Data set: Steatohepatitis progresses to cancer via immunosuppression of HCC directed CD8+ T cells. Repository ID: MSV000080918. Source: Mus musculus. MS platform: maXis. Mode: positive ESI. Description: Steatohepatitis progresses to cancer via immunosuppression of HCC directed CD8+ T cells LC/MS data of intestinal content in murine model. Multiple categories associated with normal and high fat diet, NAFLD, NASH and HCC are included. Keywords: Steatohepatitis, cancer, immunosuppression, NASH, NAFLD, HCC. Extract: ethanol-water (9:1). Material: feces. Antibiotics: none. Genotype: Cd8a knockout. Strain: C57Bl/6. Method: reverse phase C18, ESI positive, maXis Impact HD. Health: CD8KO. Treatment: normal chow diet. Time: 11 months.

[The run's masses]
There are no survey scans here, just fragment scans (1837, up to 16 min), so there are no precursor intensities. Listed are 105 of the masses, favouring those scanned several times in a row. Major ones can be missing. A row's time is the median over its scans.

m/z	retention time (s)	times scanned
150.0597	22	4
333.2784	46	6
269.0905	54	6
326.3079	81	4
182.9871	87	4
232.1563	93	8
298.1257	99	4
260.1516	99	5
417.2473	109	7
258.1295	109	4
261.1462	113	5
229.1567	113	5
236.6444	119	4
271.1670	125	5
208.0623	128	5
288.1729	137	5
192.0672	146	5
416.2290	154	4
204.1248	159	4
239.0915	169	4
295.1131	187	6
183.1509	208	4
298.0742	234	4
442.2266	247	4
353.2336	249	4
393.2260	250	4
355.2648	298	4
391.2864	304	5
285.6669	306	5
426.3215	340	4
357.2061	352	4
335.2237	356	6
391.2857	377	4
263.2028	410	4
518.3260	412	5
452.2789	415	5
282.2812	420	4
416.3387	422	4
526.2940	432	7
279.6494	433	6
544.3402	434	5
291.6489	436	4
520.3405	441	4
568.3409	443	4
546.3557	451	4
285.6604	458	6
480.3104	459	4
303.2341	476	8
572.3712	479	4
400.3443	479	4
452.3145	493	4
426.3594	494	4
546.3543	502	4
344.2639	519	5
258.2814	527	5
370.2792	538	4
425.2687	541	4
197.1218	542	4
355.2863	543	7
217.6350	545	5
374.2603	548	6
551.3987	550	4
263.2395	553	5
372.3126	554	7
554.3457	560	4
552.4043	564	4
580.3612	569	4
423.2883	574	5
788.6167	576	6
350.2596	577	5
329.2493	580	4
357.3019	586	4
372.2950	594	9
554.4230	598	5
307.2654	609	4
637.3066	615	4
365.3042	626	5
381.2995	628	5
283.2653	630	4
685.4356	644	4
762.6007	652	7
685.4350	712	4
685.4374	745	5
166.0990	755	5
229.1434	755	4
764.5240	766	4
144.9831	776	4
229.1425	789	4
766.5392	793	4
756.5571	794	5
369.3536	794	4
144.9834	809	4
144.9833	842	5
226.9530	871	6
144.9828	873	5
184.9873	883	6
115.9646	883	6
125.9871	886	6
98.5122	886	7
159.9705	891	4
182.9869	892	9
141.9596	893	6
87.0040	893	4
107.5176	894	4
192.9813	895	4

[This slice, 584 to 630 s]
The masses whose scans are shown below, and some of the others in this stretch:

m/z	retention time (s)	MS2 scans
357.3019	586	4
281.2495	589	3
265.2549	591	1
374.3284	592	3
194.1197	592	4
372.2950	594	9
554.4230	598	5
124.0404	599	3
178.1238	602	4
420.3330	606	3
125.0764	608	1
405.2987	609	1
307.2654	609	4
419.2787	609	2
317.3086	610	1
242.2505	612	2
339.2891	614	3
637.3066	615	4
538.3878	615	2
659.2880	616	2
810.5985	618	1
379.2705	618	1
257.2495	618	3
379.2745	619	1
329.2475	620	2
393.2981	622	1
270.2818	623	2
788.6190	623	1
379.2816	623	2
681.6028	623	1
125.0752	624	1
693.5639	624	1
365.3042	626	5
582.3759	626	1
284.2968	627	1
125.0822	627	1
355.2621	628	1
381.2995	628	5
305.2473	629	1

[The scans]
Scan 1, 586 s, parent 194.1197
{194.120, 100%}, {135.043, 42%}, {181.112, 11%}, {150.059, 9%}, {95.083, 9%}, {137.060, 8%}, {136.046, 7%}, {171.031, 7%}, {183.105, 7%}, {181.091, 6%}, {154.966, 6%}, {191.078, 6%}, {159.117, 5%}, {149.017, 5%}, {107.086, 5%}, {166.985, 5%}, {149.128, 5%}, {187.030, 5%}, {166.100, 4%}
Ion formula C11H16NO2+; adduct and structure open. This scan alone may not settle the call.

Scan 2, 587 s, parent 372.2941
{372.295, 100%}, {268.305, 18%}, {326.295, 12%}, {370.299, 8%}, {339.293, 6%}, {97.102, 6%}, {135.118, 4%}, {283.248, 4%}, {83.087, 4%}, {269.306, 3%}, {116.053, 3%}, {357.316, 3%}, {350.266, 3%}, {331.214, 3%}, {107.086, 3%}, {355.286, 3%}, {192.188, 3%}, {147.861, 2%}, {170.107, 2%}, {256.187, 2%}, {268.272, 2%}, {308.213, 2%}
Ion formula C21H42NO2S+; adduct and structure open. This scan alone may not settle the call.

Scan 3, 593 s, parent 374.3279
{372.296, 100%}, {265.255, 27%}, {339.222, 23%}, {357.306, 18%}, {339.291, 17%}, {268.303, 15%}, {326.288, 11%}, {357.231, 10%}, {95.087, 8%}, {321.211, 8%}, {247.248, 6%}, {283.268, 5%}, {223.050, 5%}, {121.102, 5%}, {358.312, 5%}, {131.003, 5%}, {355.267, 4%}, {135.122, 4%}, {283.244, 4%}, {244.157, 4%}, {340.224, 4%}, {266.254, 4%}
Ion formula C21H44NO4+; adduct and structure open. Much of the strong signal is not assigned to this ion.

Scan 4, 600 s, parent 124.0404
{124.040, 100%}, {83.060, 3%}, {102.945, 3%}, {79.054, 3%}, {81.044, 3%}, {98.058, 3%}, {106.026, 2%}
Ion formula C6H6NO2+; adduct and structure open. This scan alone may not settle the call.

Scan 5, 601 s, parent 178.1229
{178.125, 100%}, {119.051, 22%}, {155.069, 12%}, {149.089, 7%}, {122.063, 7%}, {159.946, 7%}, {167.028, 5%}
Ion formula C11H16NO+; adduct and structure open. This scan alone may not settle the call.

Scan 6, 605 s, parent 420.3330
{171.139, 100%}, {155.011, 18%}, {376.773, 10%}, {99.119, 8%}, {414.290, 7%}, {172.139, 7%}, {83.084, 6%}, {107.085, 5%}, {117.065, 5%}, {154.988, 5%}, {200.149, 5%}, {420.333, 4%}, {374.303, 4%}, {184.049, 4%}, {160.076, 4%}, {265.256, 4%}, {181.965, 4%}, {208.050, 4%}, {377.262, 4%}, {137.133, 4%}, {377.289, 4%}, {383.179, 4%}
Tentatively Triethylene glycol bis(2-ethylhexanoate), CCCCC(CC)C(=O)OCCOCCOCCOC(=O)C(CC)CCCC (C22H42O6, [M+NH4]+). This scan alone may not settle the call. (p = 0.55).
Chance of each structure for C22H42O6 [M+NH4]+: Triethylene glycol bis(2-ethylhexanoate), CCCCC(CC)C(=O)OCCOCCOCCOC(=O)C(CC)CCCC 0.55; none of these 0.45
Fragment ions: 99.119: C7H15+; 107.085: C8H11+; 171.139: C10H19O2+; 420.333: C22H46NO6+ (precursor)

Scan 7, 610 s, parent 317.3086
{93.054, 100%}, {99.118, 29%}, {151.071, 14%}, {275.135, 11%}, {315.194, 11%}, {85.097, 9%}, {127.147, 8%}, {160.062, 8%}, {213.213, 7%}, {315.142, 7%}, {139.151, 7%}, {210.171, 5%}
A weak lead: MG O-16:0, C19H40O3, [M+H]+. This scan alone may not settle the call. (p = 0.54).
Fragment ions: 93.054: C3H9O3+; 99.118: C7H15+; 127.147: C9H19+

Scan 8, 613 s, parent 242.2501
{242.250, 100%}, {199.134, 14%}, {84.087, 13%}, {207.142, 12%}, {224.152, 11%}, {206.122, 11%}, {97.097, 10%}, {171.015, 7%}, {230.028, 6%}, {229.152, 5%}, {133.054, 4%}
Tentative composition C15H32NO+. This scan alone may not settle the call.

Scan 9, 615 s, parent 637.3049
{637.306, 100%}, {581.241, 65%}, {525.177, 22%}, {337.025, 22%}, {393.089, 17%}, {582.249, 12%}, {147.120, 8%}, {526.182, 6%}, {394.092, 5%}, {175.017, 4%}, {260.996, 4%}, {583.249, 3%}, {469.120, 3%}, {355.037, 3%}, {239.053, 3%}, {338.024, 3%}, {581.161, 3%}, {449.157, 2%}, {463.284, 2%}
Tentative composition C33H51O8P2+. (p = 0.58).
Chance of each structure for C33H50O8P2 [M+H]+: CC(C)(C)c1ccc(OP2(=O)OCC3(CO2)COP(=O)(Oc2ccc(C(C)(C)C)cc2C(C)(C)C)OC3)c(C(C)(C)C)c1 0.47; none of these 0.53
Fragment ions: 393.089: C15H23O8P2+; 469.120: C21H27O8P2+; 525.177: C25H35O8P2+; 581.241: C29H43O8P2+ loss of C4H8; 637.306: C33H51O8P2+ (precursor)

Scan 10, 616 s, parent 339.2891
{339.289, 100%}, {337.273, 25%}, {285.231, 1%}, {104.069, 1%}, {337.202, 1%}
Comes out with scan 7, and the two masses fit one molecule, C19H40O3, as [M+H]+ there and [M+Na]+ here. Without that clue: Ion formula C21H39O3+; adduct and structure open. This scan alone may not settle the call.

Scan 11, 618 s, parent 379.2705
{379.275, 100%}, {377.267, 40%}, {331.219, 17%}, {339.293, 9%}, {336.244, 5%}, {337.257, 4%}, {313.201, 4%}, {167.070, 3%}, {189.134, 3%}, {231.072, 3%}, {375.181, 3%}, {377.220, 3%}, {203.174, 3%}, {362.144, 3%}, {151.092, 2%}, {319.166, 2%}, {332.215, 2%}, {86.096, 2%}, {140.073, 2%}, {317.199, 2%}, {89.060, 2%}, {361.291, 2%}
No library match. Formula: undetermined. Neutral losses: C2H2O to 337.257. By mass alone: 89.060 C4H9O2+, 86.096 C5H12N+.

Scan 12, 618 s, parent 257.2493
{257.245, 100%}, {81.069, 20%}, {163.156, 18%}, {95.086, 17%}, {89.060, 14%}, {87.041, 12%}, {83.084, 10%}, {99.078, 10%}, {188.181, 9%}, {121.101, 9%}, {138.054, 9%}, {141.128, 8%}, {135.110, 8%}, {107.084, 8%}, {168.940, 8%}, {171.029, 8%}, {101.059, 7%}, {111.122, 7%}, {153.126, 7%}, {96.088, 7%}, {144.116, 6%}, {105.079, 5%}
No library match. Formula: undetermined. By mass alone: 89.060 C4H9O2+. Commonly read as 89.060 (polyethylene glycol unit), though other structures fit.

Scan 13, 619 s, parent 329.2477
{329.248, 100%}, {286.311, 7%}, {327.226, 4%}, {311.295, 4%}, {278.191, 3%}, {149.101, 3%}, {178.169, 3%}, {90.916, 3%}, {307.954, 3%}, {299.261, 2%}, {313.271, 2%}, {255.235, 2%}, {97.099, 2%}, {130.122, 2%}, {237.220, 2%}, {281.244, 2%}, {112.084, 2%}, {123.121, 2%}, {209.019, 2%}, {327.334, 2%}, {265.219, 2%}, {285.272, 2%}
Tentative composition C20H34NaO2+. Another ion of the same compound would help confirm this.

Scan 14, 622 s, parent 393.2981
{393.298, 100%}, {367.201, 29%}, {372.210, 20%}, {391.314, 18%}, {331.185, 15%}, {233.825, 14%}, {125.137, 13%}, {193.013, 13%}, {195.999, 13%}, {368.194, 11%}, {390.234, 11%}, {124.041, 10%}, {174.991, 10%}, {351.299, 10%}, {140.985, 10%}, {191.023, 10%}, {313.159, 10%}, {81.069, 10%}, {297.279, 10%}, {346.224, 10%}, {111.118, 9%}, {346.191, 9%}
Tentative composition C22H42NaO4+. Another ion of the same compound would help confirm this. Much of the strong signal is not assigned to this ion.

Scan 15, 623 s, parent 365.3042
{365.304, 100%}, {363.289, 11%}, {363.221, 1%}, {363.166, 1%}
Ion formula C21H42NaO3+; adduct and structure open. Another ion of the same compound would help confirm this.

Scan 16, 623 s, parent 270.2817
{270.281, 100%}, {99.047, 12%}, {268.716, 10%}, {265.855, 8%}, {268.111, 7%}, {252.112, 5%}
Tentative composition C17H36NO+. This scan alone may not settle the call.

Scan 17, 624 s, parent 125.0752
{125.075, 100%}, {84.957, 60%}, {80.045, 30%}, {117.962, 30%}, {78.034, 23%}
Reads as inorganic or metal-containing ion. This scan alone may not settle the call. (p = 0.68)

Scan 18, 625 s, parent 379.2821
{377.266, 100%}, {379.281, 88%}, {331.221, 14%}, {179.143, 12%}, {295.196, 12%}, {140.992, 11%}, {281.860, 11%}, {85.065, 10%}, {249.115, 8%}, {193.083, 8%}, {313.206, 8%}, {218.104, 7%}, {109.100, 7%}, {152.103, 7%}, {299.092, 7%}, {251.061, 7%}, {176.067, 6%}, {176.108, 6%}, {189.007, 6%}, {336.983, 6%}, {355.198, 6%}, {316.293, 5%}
Tentative composition C21H40NaO4+. This scan alone may not settle the call.

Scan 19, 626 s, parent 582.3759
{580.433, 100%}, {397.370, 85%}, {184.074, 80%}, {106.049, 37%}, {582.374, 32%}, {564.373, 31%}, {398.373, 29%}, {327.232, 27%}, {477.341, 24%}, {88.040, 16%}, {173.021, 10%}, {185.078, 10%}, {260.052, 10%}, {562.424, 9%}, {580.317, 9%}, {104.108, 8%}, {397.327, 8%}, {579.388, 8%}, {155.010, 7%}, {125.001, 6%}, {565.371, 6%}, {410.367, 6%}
Ion formula C28H57NO9P+; adduct and structure open. (p = 0.99). Likely class: Glycerophospholipids.
Fragment ions: 88.040: C3H6NO2+; 104.108: C5H14NO+; 106.049: C3H8NO3+; 125.001: C2H6O4P+; 155.010: C3H8O5P+; 173.021: C3H10O6P+; 327.232: C15H36O5P+; 397.370: C25H49O3+; 410.367: C25H48NO3+; 564.373: C28H55NO8P+ loss of H2O; 582.374: C28H57NO9P+ (precursor)

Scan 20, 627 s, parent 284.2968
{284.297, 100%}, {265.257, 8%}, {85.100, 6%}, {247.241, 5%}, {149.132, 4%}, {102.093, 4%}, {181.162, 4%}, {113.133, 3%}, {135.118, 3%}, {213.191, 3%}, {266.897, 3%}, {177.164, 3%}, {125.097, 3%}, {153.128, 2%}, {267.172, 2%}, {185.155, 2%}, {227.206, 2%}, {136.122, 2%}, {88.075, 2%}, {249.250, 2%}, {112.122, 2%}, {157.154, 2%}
Ion formula C18H38NO+; adduct and structure open. This scan alone may not settle the call.

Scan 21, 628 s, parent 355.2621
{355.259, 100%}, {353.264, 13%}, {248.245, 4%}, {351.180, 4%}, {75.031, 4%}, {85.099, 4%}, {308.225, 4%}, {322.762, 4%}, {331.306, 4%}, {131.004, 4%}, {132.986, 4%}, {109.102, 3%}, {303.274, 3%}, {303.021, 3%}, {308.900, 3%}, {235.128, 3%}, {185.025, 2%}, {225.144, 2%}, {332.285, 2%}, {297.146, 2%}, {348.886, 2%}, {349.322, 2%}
Ion formula C22H36NaO2+; adduct and structure open. Another ion of the same compound would help confirm this.

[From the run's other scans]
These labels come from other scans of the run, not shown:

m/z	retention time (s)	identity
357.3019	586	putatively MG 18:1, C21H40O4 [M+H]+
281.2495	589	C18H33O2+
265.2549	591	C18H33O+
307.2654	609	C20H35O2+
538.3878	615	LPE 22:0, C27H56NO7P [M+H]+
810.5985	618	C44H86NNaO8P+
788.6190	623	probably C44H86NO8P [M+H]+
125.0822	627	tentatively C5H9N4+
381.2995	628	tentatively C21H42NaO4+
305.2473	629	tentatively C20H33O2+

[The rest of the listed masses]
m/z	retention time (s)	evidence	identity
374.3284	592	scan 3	probably C21H44NO4+ (the spectrum may be mixed)
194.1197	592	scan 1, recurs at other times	probably C11H16NO2+ (perhaps background, or a peak's tail)
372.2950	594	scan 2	probably C21H42NO2S+
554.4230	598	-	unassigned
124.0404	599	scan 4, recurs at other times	probably C6H6NO2+ (perhaps background, or a peak's tail)
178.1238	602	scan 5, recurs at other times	probably C11H16NO+ (perhaps background, or a peak's tail)
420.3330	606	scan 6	tentatively Triethylene glycol bis(2-ethylhexanoate), C22H42O6 [M+NH4]+, usually a lab contaminant
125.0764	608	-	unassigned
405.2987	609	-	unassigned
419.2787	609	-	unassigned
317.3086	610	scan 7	tentatively MG O-16:0, C19H40O3 [M+H]+
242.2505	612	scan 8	tentatively C15H32NO+
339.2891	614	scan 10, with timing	probably C21H39O3+, though it may just be [M+Na]+ of the molecule that gives 317.3086 (tentatively MG O-16:0)
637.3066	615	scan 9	tentatively C33H51O8P2+
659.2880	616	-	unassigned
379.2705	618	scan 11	unassigned
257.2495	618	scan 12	unassigned
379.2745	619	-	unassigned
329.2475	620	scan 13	tentatively C20H34NaO2+
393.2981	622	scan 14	tentatively C22H42NaO4+ (the spectrum may be mixed)
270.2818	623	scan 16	tentatively C17H36NO+
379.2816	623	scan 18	tentatively C21H40NaO4+
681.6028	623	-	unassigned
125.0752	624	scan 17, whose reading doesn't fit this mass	unassigned
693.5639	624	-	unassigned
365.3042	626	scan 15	probably C21H42NaO3+
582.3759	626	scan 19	C28H57NO9P+
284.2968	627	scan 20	probably C18H38NO+
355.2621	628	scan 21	probably C22H36NaO2+